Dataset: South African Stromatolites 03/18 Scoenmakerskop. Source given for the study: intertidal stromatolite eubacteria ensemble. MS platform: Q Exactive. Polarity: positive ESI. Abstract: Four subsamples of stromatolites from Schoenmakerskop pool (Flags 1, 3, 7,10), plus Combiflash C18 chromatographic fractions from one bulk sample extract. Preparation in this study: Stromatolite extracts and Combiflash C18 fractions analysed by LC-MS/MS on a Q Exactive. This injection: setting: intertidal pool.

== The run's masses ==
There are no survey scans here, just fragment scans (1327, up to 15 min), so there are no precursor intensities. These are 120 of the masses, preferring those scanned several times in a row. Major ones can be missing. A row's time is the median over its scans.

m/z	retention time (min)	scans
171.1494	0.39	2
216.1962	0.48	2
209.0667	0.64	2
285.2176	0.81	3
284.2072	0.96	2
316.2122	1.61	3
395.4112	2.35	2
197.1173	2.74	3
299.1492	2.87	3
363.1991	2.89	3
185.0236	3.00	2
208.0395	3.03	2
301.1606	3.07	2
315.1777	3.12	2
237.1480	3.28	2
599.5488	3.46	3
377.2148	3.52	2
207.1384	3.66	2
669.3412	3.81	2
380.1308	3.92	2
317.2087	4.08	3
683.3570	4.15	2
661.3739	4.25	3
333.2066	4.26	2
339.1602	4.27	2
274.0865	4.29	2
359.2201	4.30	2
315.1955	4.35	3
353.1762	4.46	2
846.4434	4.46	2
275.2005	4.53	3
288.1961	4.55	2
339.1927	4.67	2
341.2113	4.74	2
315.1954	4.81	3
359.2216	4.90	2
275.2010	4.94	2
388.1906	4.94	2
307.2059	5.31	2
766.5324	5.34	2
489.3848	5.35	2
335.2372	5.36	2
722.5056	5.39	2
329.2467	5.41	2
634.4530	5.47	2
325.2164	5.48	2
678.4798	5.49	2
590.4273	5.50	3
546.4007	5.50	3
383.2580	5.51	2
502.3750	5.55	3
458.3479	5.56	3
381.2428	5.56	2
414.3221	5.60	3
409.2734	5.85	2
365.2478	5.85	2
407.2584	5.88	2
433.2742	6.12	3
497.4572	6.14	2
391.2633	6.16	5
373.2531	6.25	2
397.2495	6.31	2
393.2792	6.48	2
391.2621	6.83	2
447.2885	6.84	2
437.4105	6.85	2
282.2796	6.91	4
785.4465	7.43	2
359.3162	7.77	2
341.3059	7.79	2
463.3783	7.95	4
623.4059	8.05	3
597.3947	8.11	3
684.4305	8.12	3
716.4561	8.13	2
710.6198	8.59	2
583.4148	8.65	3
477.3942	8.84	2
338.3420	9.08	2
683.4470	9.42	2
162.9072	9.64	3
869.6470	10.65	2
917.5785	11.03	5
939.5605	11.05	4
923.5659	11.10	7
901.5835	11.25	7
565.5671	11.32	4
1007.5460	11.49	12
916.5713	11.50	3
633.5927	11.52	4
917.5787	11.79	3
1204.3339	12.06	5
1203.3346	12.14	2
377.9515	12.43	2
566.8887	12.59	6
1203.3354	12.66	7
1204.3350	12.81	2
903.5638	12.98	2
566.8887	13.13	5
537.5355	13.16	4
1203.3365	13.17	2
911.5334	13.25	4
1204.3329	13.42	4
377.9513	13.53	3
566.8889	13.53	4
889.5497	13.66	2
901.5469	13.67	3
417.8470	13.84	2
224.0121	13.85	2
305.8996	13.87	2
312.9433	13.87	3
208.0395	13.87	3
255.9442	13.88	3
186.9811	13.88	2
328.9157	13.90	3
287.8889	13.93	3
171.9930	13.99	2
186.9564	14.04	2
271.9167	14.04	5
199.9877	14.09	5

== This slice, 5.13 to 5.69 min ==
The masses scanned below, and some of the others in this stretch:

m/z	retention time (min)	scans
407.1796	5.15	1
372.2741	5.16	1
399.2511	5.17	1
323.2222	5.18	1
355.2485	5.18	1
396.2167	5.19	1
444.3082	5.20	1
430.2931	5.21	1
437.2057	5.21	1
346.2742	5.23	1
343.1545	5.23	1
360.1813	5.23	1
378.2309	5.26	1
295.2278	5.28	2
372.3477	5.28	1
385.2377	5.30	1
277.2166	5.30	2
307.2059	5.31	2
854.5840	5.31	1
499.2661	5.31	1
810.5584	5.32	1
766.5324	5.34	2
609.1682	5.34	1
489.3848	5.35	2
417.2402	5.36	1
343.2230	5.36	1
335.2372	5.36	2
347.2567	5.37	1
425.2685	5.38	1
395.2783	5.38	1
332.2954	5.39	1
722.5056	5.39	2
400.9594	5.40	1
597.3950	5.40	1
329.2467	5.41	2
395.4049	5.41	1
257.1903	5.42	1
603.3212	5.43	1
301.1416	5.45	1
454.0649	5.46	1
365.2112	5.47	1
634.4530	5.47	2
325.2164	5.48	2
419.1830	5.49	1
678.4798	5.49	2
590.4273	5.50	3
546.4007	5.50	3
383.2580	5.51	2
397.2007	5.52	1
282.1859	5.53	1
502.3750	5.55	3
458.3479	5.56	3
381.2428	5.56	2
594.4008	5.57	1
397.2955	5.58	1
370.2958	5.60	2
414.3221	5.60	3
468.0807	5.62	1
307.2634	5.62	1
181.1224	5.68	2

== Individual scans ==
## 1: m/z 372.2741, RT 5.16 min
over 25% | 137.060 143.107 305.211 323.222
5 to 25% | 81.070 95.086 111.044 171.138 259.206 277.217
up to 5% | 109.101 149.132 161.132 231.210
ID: Ion C20H38NO5+, likely [M+NH4]+ of C20H34O5; structure open.
Possible structures for C20H34O5 [M+NH4]+ (probability):
  COC(=O)CCCCCCCCCCCCC1(O)OC(=O)C(C)=C1C, p=0.08
  COC1(CCCCCCCCCCCCC(=O)O)OC(=O)C(C)=C1C (in silico), p=0.07
  other, p=0.85
Peak formulas, by exact mass:
  81.070 = C6H9+
  95.086 = C7H11+
  111.044 = C6H7O2+
  137.060 = C8H9O2+
  143.107 = C8H15O2+
  171.138 = C10H19O2+
  231.210 = C17H27+
  259.206 = C18H27O+
  277.217 = C18H29O2+
  305.211 = C19H29O3+
  323.222 = C19H31O4+

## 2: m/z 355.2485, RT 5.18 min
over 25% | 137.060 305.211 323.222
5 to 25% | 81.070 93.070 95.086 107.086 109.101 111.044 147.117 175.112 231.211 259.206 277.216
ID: Appears at about the same time as scan 1, and together they fit one molecule, C20H34O5, as [M+NH4]+ there and [M+H]+ here. So this ion is probably C20H35O5+.
Peak formulas, by exact mass:
  81.070 = C6H9+
  93.070 = C7H9+
  95.086 = C7H11+
  107.086 = C8H11+
  109.101 = C8H13+
  111.044 = C6H7O2+
  137.060 = C8H9O2+
  147.117 = C11H15+
  175.112 = C12H15O+
  231.211 = C17H27+ loss of C3H8O5
  259.206 = C18H27O+
  277.216 = C18H29O2+ loss of C2H6O3
  305.211 = C19H29O3+
  323.222 = C19H31O4+ loss of CH4O

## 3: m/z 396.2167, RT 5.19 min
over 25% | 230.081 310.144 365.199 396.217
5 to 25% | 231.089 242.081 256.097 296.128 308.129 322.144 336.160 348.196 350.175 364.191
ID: Ion C24H30NO4+, likely [M+H]+ of C24H29NO4; structure open.
Peak formulas, by exact mass:
  230.081 = C13H12NO3+ loss of C11H18O
  242.081 = C14H12NO3+ loss of C10H18O
  256.097 = C15H14NO3+ loss of C9H16O
  296.128 = C18H18NO3+ loss of C6H12O
  308.129 = C19H18NO3+ loss of C5H12O
  310.144 = C19H20NO3+ loss of C5H10O
  322.144 = C20H20NO3+ loss of C4H10O
  336.160 = C21H22NO3+ loss of C3H8O
  348.196 = C23H26NO2+ loss of CH4O2
  350.175 = C22H24NO3+ loss of C2H6O
  364.191 = C23H26NO3+ loss of CH4O
  365.199 = C23H27NO3+•
  396.217 = C24H30NO4+ (precursor)

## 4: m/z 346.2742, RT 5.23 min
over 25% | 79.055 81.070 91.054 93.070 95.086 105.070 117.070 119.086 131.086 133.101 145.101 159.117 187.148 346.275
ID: A weak lead: NAE 20:5, C22H35NO2, [M+H]+.
Peak formulas, by exact mass:
  79.055 = C6H7+
  81.070 = C6H9+
  91.054 = C7H7+
  93.070 = C7H9+
  95.086 = C7H11+
  105.070 = C8H9+
  117.070 = C9H9+
  119.086 = C9H11+
  131.086 = C10H11+
  133.101 = C10H13+
  145.101 = C11H13+
  159.117 = C12H15+ loss of C10H21NO2
  187.148 = C14H19+ loss of C8H17NO2
  346.275 = C22H36NO2+ (precursor)

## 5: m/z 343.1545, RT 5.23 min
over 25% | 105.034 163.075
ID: Tentatively Di(propylene glycol) dibenzoate, CC(COCC(C)OC(=O)c1ccccc1)OC(=O)c1ccccc1 (C20H22O5, [M+H]+). Likely class: Benzene and substituted derivatives.
Possible structures for C20H22O5 [M+H]+ (probability):
  Di(propylene glycol) dibenzoate, CC(COCC(C)OC(=O)c1ccccc1)OC(=O)c1ccccc1, p=0.52
  2-(2-benzoyloxypropoxy)propyl benzoate, CC(COC(=O)c1ccccc1)OCC(C)OC(=O)c1ccccc1, p=0.22
  3-(3-benzoyloxypropoxy)propyl benzoate, O=C(OCCCOCCCOC(=O)c1ccccc1)c1ccccc1, p=0.12
  2-(1-benzoyloxypropan-2-yloxy)propyl benzoate, CC(COC(=O)c1ccccc1)OC(C)COC(=O)c1ccccc1, p=0.06
  other, p=0.08
Peak formulas, by exact mass:
  105.034 = C7H5O+
  163.075 = C10H11O2+ loss of C10H12O3

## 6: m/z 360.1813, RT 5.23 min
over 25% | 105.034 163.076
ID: Appears at about the same time as scan 5, and the two masses fit one molecule, C20H22O5, as [M+H]+ there and [M+NH4]+ here. So this ion is probably C20H26NO5+.
Peak formulas, by exact mass:
  105.034 = C7H5O+
  163.076 = C10H11O2+ loss of C10H15NO3

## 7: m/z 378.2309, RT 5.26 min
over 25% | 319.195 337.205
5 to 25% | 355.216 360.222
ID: Tentative formulas, best first: C21H33ClN3O+ 0.44; C18H36NO5S+ 0.33; C20H33N3O2P+ 0.14.

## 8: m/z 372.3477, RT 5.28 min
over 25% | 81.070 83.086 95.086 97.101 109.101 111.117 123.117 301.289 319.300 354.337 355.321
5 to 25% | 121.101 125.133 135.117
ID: Composition C22H46NO3+; not identified further.
Peak formulas, by exact mass:
  81.070 = C6H9+
  83.086 = C6H11+
  95.086 = C7H11+
  97.101 = C7H13+
  109.101 = C8H13+
  111.117 = C8H15+
  121.101 = C9H13+
  123.117 = C9H15+
  125.133 = C9H17+
  135.117 = C10H15+
  301.289 = C22H37+
  319.300 = C22H39O+ loss of 2 H2O + NH3
  354.337 = C22H44NO2+ loss of H2O
  355.321 = C22H43O3+ loss of NH3

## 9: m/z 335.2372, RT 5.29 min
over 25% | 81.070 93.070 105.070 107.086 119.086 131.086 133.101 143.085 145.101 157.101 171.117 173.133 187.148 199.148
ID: Ion formula probably C24H31O+.
Peak formulas, by exact mass:
  81.070 = C6H9+
  93.070 = C7H9+
  105.070 = C8H9+
  107.086 = C8H11+
  119.086 = C9H11+
  131.086 = C10H11+
  133.101 = C10H13+
  143.085 = C11H11+ loss of C13H20O
  145.101 = C11H13+ loss of C13H18O
  157.101 = C12H13+ loss of C12H18O
  171.117 = C13H15+ loss of C11H16O
  173.133 = C13H17+ loss of C11H14O
  187.148 = C14H19+ loss of C10H12O
  199.148 = C15H19+ loss of C9H12O

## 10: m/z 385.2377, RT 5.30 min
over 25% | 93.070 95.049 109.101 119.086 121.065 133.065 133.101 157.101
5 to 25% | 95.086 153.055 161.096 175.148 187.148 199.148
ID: Composition C24H33O4+; not identified further.
Possible structures (probability):
  CC(=O)OC1CC(C)(C)C(=C=CC(C)=CC=CC=CC=C(C)C=O)C(C)(O)C1 as [M+H]+, p=0.07
  CC(=O)OC1CC2C(C)c3ccoc3CC2C2(C)CCC(OC(C)=O)C(C)(C)C12 as [M+H-H2O]+, p=0.05
  other, p=0.88
Peak formulas, by exact mass:
  93.070 = C7H9+
  95.049 = C6H7O+
  95.086 = C7H11+
  109.101 = C8H13+
  119.086 = C9H11+
  121.065 = C8H9O+
  133.065 = C9H9O+
  133.101 = C10H13+
  153.055 = C8H9O3+
  157.101 = C12H13+
  161.096 = C11H13O+
  175.148 = C13H19+
  187.148 = C14H19+ loss of C10H14O4
  199.148 = C15H19+ loss of C9H14O4

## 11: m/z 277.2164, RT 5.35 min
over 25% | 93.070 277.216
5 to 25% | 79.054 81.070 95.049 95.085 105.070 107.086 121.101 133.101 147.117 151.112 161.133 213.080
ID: Composition C18H29O2+; not identified further.
Peak formulas, by exact mass:
  79.054 = C6H7+ loss of C12H22O2
  81.070 = C6H9+ loss of C12H20O2
  93.070 = C7H9+ loss of C11H20O2
  95.049 = C6H7O+ loss of C12H22O
  95.085 = C7H11+ loss of C11H18O2
  105.070 = C8H9+ loss of C10H20O2
  107.086 = C8H11+ loss of C10H18O2
  121.101 = C9H13+ loss of C9H16O2
  133.101 = C10H13+ loss of C8H16O2
  147.117 = C11H15+ loss of C7H14O2
  151.112 = C10H15O+ loss of C8H14O
  161.133 = C12H17+ loss of C6H12O2
  277.216 = C18H29O2+ (precursor)

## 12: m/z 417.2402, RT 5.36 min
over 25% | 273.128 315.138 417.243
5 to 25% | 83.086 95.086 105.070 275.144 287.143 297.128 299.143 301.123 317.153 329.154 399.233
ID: Low-mass fragments fit 105.070 C8H9+, 95.086 C7H11+, 83.086 C6H11+.

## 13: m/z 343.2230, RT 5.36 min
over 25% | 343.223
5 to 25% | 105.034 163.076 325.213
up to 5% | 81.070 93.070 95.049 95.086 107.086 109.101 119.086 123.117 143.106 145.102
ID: Best formula C17H30N2O5 as [M+H]+; not identified further.
Peak formulas, by exact mass:
  81.070 = C6H9+
  93.070 = C7H9+
  95.049 = C6H7O+
  95.086 = C7H11+
  105.034 = C7H5O+
  107.086 = C8H11+
  109.101 = C8H13+
  119.086 = C9H11+
  123.117 = C9H15+
  143.106 = C8H15O2+
  145.102 = C11H13+
  163.076 = C10H11O2+
  325.213 = C17H29N2O4+ loss of H2O
  343.223 = C17H31N2O5+ (precursor)

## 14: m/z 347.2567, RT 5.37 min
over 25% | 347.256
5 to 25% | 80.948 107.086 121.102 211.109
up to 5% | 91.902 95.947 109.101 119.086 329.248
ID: Ion formula probably C20H36NaO3+. Another ion of the same compound would help confirm this.

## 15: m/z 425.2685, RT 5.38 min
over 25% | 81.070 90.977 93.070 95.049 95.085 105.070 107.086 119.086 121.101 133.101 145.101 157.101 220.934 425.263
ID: Ion C27H37O4+, likely [M+H]+ of C27H36O4; structure open.
Peak formulas, by exact mass:
  81.070 = C6H9+
  93.070 = C7H9+
  95.049 = C6H7O+
  95.085 = C7H11+
  105.070 = C8H9+
  107.086 = C8H11+
  119.086 = C9H11+
  121.101 = C9H13+
  133.101 = C10H13+
  145.101 = C11H13+
  157.101 = C12H13+

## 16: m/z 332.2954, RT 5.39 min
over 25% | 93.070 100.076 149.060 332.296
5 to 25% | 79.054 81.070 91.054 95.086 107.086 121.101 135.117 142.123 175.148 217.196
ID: Ion formula probably C22H38NO+.
Peak formulas, by exact mass:
  79.054 = C6H7+
  81.070 = C6H9+
  91.054 = C7H7+
  93.070 = C7H9+
  95.086 = C7H11+
  100.076 = C5H10NO+
  107.086 = C8H11+
  121.101 = C9H13+
  135.117 = C10H15+ loss of C12H23NO
  142.123 = C8H16NO+ loss of C14H22
  175.148 = C13H19+ loss of C9H19NO
  217.196 = C16H25+ loss of C6H13NO
  332.296 = C22H38NO+ (precursor)

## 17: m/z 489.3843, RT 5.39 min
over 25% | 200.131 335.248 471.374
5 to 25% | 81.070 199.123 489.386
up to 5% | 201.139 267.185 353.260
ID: Ion formula probably C33H49N2O+.
Peak formulas, by exact mass:
  81.070 = C6H9+
  199.123 = C13H15N2+
  200.131 = C13H16N2+•
  335.248 = C23H31N2+ loss of C10H18O
  471.374 = C33H47N2+ loss of H2O
  489.386 = C33H49N2O+ (precursor)

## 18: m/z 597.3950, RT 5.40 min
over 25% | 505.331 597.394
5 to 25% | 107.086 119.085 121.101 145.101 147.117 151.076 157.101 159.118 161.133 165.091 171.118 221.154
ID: Ion formula probably C40H53O4+. Likely class: Prenol lipids.
Peak formulas, by exact mass:
  107.086 = C8H11+
  119.085 = C9H11+
  121.101 = C9H13+
  145.101 = C11H13+
  147.117 = C11H15+
  151.076 = C9H11O2+
  157.101 = C12H13+
  159.118 = C12H15+
  161.133 = C12H17+
  165.091 = C10H13O2+
  171.118 = C13H15+
  221.154 = C14H21O2+
  505.331 = C33H45O4+ loss of C7H8
  597.394 = C40H53O4+ (precursor)

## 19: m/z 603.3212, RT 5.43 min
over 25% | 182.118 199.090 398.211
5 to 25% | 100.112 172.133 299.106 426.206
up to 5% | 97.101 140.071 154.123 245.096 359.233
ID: Low-mass fragments fit 172.133 C9H18NO2+, 100.112 C6H14N+.

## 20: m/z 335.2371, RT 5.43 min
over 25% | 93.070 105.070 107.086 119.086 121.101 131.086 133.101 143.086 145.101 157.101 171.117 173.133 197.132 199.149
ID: Ion formula probably C24H31O+.
Peak formulas, by exact mass:
  93.070 = C7H9+
  105.070 = C8H9+
  107.086 = C8H11+
  119.086 = C9H11+
  121.101 = C9H13+
  131.086 = C10H11+
  133.101 = C10H13+
  143.086 = C11H11+ loss of C13H20O
  145.101 = C11H13+ loss of C13H18O
  157.101 = C12H13+ loss of C12H18O
  171.117 = C13H15+ loss of C11H16O
  173.133 = C13H17+ loss of C11H14O
  197.132 = C15H17+ loss of C9H14O
  199.149 = C15H19+ loss of C9H12O

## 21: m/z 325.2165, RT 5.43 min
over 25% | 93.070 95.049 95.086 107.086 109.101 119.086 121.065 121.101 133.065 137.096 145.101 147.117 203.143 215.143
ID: Composition C22H29O2+; not identified further.
Peak formulas, by exact mass:
  93.070 = C7H9+
  95.049 = C6H7O+
  95.086 = C7H11+
  107.086 = C8H11+
  109.101 = C8H13+
  119.086 = C9H11+
  121.065 = C8H9O+
  121.101 = C9H13+
  133.065 = C9H9O+ loss of C13H20O
  137.096 = C9H13O+ loss of C13H16O
  145.101 = C11H13+ loss of C11H16O2
  147.117 = C11H15+ loss of C11H14O2
  203.143 = C14H19O+ loss of C8H10O
  215.143 = C15H19O+ loss of C7H10O

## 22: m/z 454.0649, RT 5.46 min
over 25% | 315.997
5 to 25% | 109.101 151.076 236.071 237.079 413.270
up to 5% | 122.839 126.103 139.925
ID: Low-mass fragments fit 109.101 C8H13+. Tentative formulas, best first: C17H17N3O10P+ 0.13.

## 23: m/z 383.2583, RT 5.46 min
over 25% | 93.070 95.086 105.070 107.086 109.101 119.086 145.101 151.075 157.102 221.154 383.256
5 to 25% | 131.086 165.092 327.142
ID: Ion C25H35O3+, likely [M+H]+ of C25H34O3; structure open.
Possible structures for C25H34O3 [M+H]+ (probability):
  5,6-epoxy-3-hydroxy-5,6-dihydro-12'-apo-beta-caroten-12'-al, CC(C=O)=CC=CC=C(C)C=CC=C(C)C=CC12OC1(C)CC(O)CC2(C)C, p=0.25
  CC(C=O)=CC=CC=C(C)C=CC=C(C)C=C=C1C(C)(C)CC(O)CC1(C)O, p=0.04
  CC(C=CC=C(C)C=CC1=C(C)C(=O)C(O)CC1(C)C)=CC=CC=C(C)CO (in silico), p=0.03
  other, p=0.68
Peak formulas, by exact mass:
  93.070 = C7H9+
  95.086 = C7H11+
  105.070 = C8H9+
  107.086 = C8H11+
  109.101 = C8H13+
  119.086 = C9H11+
  131.086 = C10H11+
  145.101 = C11H13+
  151.075 = C9H11O2+
  157.102 = C12H13+
  165.092 = C10H13O2+
  221.154 = C14H21O2+ loss of C11H14O
  383.256 = C25H35O3+ (precursor)

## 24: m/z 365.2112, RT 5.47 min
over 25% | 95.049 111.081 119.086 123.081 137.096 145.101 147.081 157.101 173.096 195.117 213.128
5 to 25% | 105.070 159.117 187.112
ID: Ion formula probably C24H29O3+. This scan alone may not settle the call.
Peak formulas, by exact mass:
  95.049 = C6H7O+
  105.070 = C8H9+
  111.081 = C7H11O+
  119.086 = C9H11+
  123.081 = C8H11O+
  137.096 = C9H13O+
  145.101 = C11H13+
  147.081 = C10H11O+
  157.101 = C12H13+
  159.117 = C12H15+
  173.096 = C12H13O+ loss of C12H16O2
  187.112 = C13H15O+ loss of C11H14O2
  195.117 = C15H15+ loss of C9H14O3
  213.128 = C15H17O+ loss of C9H12O2

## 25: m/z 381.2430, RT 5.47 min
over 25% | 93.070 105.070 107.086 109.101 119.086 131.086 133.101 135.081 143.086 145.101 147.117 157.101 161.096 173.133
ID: Composition C25H33O3+; not identified further.
Peak formulas, by exact mass:
  93.070 = C7H9+
  105.070 = C8H9+
  107.086 = C8H11+
  109.101 = C8H13+
  119.086 = C9H11+
  131.086 = C10H11+
  133.101 = C10H13+
  135.081 = C9H11O+
  143.086 = C11H11+
  145.101 = C11H13+
  147.117 = C11H15+
  157.101 = C12H13+
  161.096 = C11H13O+
  173.133 = C13H17+

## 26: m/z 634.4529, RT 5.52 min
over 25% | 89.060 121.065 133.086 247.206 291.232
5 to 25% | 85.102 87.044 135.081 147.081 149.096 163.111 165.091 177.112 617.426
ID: Neutral formula C33H60O10 ([M+NH4]+); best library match Nonoxynol-9, SMILES CCCCCCCCCc1ccc(OCCOCCOCCOCCOCCOCCOCCOCCOCCO)cc1. A positional isomer or stereoisomer could give the same spectrum. Belongs to Benzenoids > Phenol ethers.
Peak formulas, by exact mass:
  85.102 = C6H13+
  87.044 = C4H7O2+
  89.060 = C4H9O2+
  121.065 = C8H9O+
  133.086 = C6H13O3+
  135.081 = C9H11O+
  147.081 = C10H11O+
  149.096 = C10H13O+
  163.111 = C11H15O+
  165.091 = C10H13O2+
  177.112 = C8H17O4+
  247.206 = C17H27O+
  291.232 = C19H31O2+
  617.426 = C33H61O10+ loss of NH3

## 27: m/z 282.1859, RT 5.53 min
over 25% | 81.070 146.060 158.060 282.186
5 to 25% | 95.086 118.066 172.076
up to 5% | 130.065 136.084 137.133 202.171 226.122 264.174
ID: Ion C19H24NO+, likely [M+H]+ of C19H23NO; structure open.
Peak formulas, by exact mass:
  81.070 = C6H9+
  95.086 = C7H11+ loss of C12H13NO
  118.066 = C8H8N+ loss of C11H16O
  130.065 = C9H8N+ loss of C10H16O
  137.133 = C10H17+ loss of C9H7NO
  146.060 = C9H8NO+ loss of C10H16
  158.060 = C10H8NO+ loss of C9H16
  172.076 = C11H10NO+ loss of C8H14
  226.122 = C15H16NO+ loss of C4H8
  282.186 = C19H24NO+ (precursor)

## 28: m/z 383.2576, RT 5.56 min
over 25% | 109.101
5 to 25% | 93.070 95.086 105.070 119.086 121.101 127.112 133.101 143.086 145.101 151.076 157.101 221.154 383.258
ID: Composition C25H35O3+; not identified further.
Possible structures for C25H34O3 [M+H]+ (probability):
  5,6-epoxy-3-hydroxy-5,6-dihydro-12'-apo-beta-caroten-12'-al, CC(C=O)=CC=CC=C(C)C=CC=C(C)C=CC12OC1(C)CC(O)CC2(C)C, p=0.24
  CC(C=O)=CC=CC=C(C)C=CC=C(C)C=C=C1C(C)(C)CC(O)CC1(C)O, p=0.04
  CC(C=CC=C(C)C=CC1=C(C)C(=O)C(O)CC1(C)C)=CC=CC=C(C)CO (in silico), p=0.03
  other, p=0.69
Peak formulas, by exact mass:
  93.070 = C7H9+
  95.086 = C7H11+
  105.070 = C8H9+
  109.101 = C8H13+
  119.086 = C9H11+
  121.101 = C9H13+
  127.112 = C8H15O+
  133.101 = C10H13+
  143.086 = C11H11+
  145.101 = C11H13+
  151.076 = C9H11O2+
  157.101 = C12H13+
  221.154 = C14H21O2+ loss of C11H14O
  383.258 = C25H35O3+ (precursor)

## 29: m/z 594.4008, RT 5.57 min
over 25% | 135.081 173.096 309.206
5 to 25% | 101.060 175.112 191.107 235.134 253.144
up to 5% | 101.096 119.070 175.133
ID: Ion C33H56NO8+, likely [M+NH4]+ of C33H52O8; structure open. Likely class: Benzene and substituted derivatives.
Possible structures for C33H52O8 [M+NH4]+ (probability):
  CCCCOCCOCC(O)COc1ccc(C(C)(C)c2ccc(OCC(O)COCCOCCCC)cc2)cc1 (in silico), p=0.21
  other, p=0.79
Peak formulas, by exact mass:
  101.060 = C5H9O2+
  101.096 = C6H13O+
  119.070 = C5H11O3+
  135.081 = C9H11O+
  173.096 = C12H13O+
  175.112 = C12H15O+
  175.133 = C9H19O3+
  191.107 = C12H15O2+
  235.134 = C14H19O3+
  253.144 = C14H21O4+
  309.206 = C18H29O4+

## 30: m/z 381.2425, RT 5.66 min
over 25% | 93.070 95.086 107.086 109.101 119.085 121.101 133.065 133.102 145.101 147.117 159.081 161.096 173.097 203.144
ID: Composition C25H33O3+; not identified further.
Peak formulas, by exact mass:
  93.070 = C7H9+
  95.086 = C7H11+
  107.086 = C8H11+
  109.101 = C8H13+
  119.085 = C9H11+
  121.101 = C9H13+
  133.065 = C9H9O+
  133.102 = C10H13+
  145.101 = C11H13+
  147.117 = C11H15+
  159.081 = C11H11O+
  161.096 = C11H13O+
  173.097 = C12H13O+
  203.144 = C14H19O+ loss of C11H14O2

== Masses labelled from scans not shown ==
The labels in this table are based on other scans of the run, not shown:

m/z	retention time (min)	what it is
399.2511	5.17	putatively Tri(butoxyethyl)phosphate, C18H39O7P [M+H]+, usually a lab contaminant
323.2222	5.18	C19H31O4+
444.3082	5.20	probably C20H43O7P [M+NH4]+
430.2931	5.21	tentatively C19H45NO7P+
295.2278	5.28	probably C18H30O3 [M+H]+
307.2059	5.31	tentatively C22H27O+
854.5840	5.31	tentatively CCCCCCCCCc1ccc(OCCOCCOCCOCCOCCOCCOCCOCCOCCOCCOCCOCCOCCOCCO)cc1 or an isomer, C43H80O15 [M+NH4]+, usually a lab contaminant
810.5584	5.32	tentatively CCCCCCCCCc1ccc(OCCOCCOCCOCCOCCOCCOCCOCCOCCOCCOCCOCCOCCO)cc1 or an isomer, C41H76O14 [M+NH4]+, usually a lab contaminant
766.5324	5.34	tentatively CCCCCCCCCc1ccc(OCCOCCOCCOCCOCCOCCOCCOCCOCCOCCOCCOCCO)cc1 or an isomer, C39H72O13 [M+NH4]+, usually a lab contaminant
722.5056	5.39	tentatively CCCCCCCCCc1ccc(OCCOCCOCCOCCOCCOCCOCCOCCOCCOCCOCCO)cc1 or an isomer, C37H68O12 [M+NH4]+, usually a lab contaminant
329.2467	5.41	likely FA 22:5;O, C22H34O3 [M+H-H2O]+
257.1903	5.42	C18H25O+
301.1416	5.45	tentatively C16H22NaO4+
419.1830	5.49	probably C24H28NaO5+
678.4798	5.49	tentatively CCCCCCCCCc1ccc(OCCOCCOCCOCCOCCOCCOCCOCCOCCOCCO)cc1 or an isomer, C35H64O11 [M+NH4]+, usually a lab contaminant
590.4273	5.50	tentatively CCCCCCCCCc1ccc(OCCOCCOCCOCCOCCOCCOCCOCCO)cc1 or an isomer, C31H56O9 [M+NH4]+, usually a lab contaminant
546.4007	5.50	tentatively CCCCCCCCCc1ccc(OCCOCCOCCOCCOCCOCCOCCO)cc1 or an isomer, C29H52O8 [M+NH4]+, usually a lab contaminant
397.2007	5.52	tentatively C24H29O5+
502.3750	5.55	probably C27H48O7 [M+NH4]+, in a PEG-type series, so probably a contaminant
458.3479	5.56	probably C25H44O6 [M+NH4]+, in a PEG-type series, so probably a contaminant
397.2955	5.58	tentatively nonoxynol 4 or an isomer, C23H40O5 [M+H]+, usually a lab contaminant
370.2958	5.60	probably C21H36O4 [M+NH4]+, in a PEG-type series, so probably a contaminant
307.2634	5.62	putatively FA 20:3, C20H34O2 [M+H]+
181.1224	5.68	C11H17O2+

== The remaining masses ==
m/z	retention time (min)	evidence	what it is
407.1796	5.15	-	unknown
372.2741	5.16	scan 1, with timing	probably [M+NH4]+ of the molecule that gives 355.2485 (C20H34O5)
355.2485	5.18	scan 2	probably C20H34O5 [M+H]+
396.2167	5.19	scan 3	probably C24H29NO4 [M+H]+
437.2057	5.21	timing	probably [M+K]+ of the molecule that gives 399.2511 (putatively Tri(butoxyethyl)phosphate), usually a lab contaminant
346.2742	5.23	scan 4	tentatively NAE 20:5, C22H35NO2 [M+H]+
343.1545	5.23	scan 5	tentatively Di(propylene glycol) dibenzoate, C20H22O5 [M+H]+, usually a lab contaminant
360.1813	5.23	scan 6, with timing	probably [M+NH4]+ of the molecule that gives 343.1545 (tentatively Di(propylene glycol) dibenzoate), usually a lab contaminant
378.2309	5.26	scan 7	unknown
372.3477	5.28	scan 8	C22H46NO3+
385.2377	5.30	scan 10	C24H33O4+
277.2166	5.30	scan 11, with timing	probably [M+H-H2O]+ of the molecule that gives 295.2278 (C18H30O3)
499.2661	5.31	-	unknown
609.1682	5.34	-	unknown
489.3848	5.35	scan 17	tentatively C33H49N2O+
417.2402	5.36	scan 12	unknown
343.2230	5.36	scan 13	probably C17H30N2O5 [M+H]+
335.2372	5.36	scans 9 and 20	tentatively C24H31O+
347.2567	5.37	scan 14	tentatively C20H36NaO3+
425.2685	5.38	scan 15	probably C27H36O4 [M+H]+
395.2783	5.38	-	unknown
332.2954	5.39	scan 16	tentatively C22H38NO+
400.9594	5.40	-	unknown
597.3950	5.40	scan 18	tentatively C40H53O4+
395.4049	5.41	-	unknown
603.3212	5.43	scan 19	unknown
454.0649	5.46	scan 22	unknown
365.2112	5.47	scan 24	tentatively C24H29O3+
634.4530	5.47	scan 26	putatively Nonoxynol-9, C33H60O10 [M+NH4]+, usually a lab contaminant
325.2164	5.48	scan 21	C22H29O2+
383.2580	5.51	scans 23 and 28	probably C25H34O3 [M+H]+
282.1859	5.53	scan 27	probably C19H23NO [M+H]+
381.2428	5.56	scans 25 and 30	C25H33O3+
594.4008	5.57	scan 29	probably C33H52O8 [M+NH4]+
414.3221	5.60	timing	probably [M+NH4]+ of the molecule that gives 397.2955 (tentatively nonoxynol 4 or an isomer), usually a lab contaminant
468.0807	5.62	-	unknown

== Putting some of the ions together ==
- At 5.17 min, 2 masses probably come from one molecule, putatively Tri(butoxyethyl)phosphate (C18H39O7P), usually a lab contaminant: 399.2511 [M+H]+ and 437.2057 [M+K]+.
- At 5.18 min, 2 masses probably come from one molecule, C20H34O5: 355.2485 [M+H]+ and 372.2741 [M+NH4]+.
- At 5.23 min, 2 masses probably come from one molecule, tentatively Di(propylene glycol) dibenzoate (C20H22O5), usually a lab contaminant: 343.1545 [M+H]+ and 360.1813 [M+NH4]+.
- At 5.28 min, 2 masses probably come from one molecule, C18H30O3: 295.2278 [M+H]+ and 277.2166 [M+H-H2O]+.
- At 5.58 min, 2 masses probably come from one molecule, tentatively nonoxynol 4 or an isomer (C23H40O5), usually a lab contaminant: 397.2955 [M+H]+ and 414.3221 [M+NH4]+.